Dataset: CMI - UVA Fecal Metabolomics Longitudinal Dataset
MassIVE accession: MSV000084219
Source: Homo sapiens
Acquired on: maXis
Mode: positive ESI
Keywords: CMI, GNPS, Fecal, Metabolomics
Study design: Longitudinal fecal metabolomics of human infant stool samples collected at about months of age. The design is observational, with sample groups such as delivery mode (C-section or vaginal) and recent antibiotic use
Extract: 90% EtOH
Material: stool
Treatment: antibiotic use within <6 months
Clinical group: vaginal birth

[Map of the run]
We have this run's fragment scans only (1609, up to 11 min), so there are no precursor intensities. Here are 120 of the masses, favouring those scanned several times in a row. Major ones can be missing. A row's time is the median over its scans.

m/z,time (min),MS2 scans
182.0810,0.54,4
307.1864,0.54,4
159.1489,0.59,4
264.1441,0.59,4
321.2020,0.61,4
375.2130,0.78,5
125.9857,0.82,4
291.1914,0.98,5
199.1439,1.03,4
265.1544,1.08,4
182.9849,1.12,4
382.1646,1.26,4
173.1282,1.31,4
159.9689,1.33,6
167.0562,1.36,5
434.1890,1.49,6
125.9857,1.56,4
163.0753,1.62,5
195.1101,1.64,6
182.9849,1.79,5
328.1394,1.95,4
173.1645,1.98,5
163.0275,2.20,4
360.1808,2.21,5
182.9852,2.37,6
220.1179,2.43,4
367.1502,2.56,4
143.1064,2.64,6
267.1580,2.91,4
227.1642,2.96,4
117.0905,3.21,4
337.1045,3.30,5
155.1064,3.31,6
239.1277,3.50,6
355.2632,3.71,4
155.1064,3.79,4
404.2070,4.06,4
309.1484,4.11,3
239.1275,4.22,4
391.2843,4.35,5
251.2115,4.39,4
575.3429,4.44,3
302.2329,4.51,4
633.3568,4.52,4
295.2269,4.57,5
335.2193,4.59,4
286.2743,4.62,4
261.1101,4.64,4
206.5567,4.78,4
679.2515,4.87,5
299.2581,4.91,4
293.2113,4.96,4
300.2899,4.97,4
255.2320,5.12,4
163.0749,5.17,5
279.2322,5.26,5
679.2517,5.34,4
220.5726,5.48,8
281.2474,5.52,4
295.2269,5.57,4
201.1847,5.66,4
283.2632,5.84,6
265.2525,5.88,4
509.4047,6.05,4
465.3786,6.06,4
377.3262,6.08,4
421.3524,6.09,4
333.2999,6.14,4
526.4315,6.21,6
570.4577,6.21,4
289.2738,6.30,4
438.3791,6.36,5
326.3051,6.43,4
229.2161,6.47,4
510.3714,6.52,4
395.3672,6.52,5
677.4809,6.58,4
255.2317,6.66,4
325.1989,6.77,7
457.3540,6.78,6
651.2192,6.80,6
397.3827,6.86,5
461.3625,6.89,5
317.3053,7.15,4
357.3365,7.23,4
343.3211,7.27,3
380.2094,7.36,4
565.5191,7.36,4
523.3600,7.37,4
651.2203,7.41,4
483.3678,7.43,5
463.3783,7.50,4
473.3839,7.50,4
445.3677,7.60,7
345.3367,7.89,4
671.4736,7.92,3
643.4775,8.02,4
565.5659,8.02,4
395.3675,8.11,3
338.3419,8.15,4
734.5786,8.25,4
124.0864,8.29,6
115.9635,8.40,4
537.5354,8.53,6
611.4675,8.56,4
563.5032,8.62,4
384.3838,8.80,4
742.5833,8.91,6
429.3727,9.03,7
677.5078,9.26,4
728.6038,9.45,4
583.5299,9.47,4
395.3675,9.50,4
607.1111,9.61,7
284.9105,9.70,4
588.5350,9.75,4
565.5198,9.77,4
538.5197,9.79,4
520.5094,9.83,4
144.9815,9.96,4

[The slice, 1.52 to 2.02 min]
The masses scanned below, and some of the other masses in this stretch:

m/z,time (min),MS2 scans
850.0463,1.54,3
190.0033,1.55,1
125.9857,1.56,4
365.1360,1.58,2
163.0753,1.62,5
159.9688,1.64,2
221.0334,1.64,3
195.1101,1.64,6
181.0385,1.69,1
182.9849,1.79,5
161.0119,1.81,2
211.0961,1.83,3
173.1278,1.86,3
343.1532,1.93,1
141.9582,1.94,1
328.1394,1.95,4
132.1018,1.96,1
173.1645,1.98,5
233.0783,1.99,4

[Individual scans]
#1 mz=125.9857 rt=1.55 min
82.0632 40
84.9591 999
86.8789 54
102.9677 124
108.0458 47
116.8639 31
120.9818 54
Probably not a sample metabolite as such: calcium adduct ion, CaC3H4NO2+. Confidence 0.65.

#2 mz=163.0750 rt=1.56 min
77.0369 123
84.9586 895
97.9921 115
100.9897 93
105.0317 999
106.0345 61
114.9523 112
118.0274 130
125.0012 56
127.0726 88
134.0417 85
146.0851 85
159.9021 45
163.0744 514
Best ion formula, uncertain: C10H11O2+. A better scan would help confirm this. Much of the strong signal is not assigned to this ion.

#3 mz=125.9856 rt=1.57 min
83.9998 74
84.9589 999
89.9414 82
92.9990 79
Likely inorganic or metal-containing ion. Confidence 0.65.

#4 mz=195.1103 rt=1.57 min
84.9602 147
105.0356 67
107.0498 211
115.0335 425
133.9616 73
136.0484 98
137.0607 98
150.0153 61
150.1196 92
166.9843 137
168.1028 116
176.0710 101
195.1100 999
The ion is C8H16N2NaO2+. This ion alone may not settle the call.

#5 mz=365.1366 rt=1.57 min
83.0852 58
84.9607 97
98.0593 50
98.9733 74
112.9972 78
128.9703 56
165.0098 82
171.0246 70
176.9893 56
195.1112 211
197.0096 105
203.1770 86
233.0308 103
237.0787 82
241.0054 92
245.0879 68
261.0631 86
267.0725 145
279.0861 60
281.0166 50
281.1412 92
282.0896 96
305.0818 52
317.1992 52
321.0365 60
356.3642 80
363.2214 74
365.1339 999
Best ion formula, uncertain: C20H22NaO5+. This ion alone may not settle the call.

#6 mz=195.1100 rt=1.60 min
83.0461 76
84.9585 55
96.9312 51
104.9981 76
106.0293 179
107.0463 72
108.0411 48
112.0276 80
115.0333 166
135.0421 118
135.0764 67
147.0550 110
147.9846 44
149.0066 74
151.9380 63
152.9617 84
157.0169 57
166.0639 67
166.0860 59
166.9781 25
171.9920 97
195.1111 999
Best ion formula, uncertain: C8H16N2NaO2+. This ion alone may not settle the call.

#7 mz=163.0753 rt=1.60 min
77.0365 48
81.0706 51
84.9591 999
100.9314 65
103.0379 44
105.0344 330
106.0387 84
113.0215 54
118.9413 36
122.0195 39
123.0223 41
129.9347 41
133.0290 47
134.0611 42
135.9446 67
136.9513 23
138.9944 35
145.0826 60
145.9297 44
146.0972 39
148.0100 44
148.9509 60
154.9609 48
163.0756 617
Best ion formula, uncertain: C10H11O2+. A better scan would help confirm this. Much of the strong signal is not assigned to this ion.

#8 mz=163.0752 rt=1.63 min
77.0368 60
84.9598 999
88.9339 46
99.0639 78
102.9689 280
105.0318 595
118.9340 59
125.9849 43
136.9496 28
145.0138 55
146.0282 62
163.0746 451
Best ion formula, uncertain: C10H11O2+. A better scan would help confirm this. Much of the strong signal is not assigned to this ion.

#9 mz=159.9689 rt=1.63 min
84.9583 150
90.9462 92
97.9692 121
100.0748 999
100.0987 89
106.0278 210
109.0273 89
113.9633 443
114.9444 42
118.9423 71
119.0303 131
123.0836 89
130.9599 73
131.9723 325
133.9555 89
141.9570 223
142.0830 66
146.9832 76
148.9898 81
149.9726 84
Likely inorganic or metal-containing ion. A better scan would help confirm this. Confidence 0.66.

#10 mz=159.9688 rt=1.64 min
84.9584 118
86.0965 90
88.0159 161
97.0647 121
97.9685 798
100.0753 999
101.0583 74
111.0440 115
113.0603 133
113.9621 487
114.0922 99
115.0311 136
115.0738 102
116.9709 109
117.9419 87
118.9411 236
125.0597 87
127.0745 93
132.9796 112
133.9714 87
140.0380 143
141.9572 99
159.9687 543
Likely inorganic or metal-containing ion. A better scan would help confirm this. Confidence 0.62.

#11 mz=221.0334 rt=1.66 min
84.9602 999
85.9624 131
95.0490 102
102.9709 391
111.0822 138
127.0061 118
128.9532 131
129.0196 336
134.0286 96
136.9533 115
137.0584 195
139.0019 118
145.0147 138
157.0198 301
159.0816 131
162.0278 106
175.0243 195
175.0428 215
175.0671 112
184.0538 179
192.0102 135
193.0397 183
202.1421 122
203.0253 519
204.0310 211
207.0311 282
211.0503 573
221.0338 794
Not annotated.

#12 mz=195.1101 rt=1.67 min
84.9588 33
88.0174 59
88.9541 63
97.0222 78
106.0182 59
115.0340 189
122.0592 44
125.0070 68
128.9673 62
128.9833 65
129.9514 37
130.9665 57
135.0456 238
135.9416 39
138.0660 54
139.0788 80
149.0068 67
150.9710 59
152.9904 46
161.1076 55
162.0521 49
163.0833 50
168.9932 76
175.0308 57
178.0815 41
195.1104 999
Best ion formula, uncertain: C8H16N2NaO2+. This ion alone may not settle the call.

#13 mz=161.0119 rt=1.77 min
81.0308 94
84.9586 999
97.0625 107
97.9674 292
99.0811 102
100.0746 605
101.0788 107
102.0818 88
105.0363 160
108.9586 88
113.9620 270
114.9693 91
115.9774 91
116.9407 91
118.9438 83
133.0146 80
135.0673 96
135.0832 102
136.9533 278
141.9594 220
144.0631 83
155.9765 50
Likely inorganic or metal-containing ion. Confidence 0.80.

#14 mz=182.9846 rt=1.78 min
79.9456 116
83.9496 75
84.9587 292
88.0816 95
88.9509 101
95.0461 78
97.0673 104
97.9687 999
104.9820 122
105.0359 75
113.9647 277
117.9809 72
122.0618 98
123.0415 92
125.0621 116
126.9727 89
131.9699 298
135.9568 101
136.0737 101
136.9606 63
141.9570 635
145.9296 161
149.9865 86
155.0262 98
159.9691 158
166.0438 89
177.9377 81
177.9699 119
Likely inorganic or metal-containing ion. Confidence 0.65.

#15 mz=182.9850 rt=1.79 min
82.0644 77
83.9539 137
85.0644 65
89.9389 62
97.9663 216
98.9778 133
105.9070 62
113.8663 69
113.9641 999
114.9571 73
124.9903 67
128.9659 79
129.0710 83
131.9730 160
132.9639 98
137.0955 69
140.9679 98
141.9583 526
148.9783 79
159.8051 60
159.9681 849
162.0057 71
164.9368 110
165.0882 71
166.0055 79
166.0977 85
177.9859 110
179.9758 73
Likely inorganic or metal-containing ion. Confidence 0.65.

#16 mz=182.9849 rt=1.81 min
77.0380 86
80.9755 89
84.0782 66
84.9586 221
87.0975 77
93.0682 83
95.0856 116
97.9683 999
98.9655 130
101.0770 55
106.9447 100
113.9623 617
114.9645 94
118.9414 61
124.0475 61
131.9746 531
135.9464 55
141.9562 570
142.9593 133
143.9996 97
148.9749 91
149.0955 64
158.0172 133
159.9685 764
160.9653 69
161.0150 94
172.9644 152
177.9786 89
Likely inorganic or metal-containing ion. Confidence 0.80.

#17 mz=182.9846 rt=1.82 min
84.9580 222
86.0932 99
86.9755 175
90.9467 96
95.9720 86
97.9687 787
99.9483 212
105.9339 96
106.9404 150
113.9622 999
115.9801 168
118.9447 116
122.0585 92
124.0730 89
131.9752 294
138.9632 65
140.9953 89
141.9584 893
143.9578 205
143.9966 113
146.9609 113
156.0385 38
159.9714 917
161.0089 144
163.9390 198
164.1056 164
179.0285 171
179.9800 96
Likely inorganic or metal-containing ion. Confidence 0.65.

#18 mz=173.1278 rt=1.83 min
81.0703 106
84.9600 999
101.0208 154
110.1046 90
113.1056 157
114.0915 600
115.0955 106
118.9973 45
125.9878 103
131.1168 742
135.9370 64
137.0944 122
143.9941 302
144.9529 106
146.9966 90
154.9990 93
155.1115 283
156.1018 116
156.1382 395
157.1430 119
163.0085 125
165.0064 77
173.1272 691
Precursor loses NH3 to 156.1018, C2H2O to 131.1168, C2H4O2 to 113.1056. Fragments with one fitting formula: 156.1018 C8H14NO2+, 114.0915 C6H12NO+.

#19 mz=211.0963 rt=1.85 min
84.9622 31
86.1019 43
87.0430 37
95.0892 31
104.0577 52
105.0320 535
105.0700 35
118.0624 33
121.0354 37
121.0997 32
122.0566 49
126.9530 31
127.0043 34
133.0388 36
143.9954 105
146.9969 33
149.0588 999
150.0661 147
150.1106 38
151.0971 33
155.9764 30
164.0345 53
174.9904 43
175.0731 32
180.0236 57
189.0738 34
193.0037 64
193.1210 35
[M+H]+ of C11H14O4, probably 2-(2-Hydroxyethoxy)ethyl benzoate, O=C(OCCOCCO)c1ccccc1. A better scan would help confirm this. Confidence 0.77.
Candidates for C11H14O4 [M+H]+, with the chance of each: 2-(2-Hydroxyethoxy)ethyl benzoate, O=C(OCCOCCO)c1ccccc1: 0.77 | something else: 0.23
Annotated peaks: 150.0661 C9H10O2+• | 149.0588 C9H9O2+ (piece *CCOC(=O)c1ccccc1)

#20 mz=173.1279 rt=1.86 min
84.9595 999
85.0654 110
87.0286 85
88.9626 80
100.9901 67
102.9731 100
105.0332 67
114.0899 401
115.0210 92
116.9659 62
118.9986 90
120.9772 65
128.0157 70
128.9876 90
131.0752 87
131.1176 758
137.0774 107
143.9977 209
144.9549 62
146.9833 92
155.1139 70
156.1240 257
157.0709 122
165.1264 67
Precursor loses C2H2O to 131.1176. Fragments with one fitting formula: 156.1240 C6H14N5+, 131.1176 C6H15N2O+.

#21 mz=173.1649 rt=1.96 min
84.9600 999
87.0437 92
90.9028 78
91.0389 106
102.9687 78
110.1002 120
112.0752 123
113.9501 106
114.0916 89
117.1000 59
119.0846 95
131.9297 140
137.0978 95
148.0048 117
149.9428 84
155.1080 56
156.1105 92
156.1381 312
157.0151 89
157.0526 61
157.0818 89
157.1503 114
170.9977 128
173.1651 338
Precursor loses NH3 to 156.1381. Fragments with one fitting formula: 156.1381 C9H18NO+.

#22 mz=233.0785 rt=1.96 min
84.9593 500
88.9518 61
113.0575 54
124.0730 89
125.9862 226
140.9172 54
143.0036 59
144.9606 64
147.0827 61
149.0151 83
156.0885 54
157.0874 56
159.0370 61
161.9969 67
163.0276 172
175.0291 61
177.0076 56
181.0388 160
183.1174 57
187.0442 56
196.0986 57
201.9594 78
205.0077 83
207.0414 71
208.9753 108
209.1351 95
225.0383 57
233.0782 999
The ion is C11H14NaO4+. This ion alone may not settle the call. Much of the strong signal is not assigned to this ion.

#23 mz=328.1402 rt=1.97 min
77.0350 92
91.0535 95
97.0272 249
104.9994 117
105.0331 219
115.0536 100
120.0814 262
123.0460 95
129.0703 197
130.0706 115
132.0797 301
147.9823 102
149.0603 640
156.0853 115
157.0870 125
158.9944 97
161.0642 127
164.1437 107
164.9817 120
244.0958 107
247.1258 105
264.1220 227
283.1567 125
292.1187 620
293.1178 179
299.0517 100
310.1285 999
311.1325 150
Best ion formula, uncertain: C16H18N5O3+. Confidence 0.59.
Annotated peaks: 310.1285 C16H16N5O2+ loss of H2O | 292.1187 C16H14N5O+ loss of 2 H2O | 244.0958 C14H14NO3+ loss of C2H4N4 | 132.0797 C9H10N+ loss of C7H8N4O3 | 129.0703 C10H9+ loss of C6H9N5O3 | 120.0814 C8H10N+ | 115.0536 C9H7+ | 105.0331 C7H5O+ | 91.0535 C7H7+

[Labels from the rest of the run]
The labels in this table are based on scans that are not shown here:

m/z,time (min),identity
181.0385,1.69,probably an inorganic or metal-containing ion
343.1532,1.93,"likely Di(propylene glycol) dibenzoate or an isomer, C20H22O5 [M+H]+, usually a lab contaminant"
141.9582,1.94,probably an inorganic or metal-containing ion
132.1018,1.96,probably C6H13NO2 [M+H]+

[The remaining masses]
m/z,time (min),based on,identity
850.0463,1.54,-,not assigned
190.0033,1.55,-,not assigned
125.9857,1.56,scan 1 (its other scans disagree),probably a calcium adduct ion
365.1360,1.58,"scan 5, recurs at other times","tentatively C20H22NaO5+ (perhaps background, or a peak's tail)"
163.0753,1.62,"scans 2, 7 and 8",tentatively C10H11O2+ (the spectrum may be mixed)
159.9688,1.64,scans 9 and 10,probably an inorganic or metal-containing ion
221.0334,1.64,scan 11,not assigned
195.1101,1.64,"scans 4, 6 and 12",probably C8H16N2NaO2+
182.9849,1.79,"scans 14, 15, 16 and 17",probably an inorganic or metal-containing ion
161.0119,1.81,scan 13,probably an inorganic or metal-containing ion
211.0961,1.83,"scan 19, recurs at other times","likely 2-(2-Hydroxyethoxy)ethyl benzoate, C11H14O4 [M+H]+, usually a lab contaminant (perhaps background, or a peak's tail)"
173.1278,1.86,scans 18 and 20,not assigned
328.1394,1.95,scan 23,tentatively C16H18N5O3+
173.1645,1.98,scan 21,not assigned
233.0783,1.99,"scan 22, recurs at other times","probably C11H14NaO4+ (the spectrum may be mixed) (perhaps background, or a peak's tail)"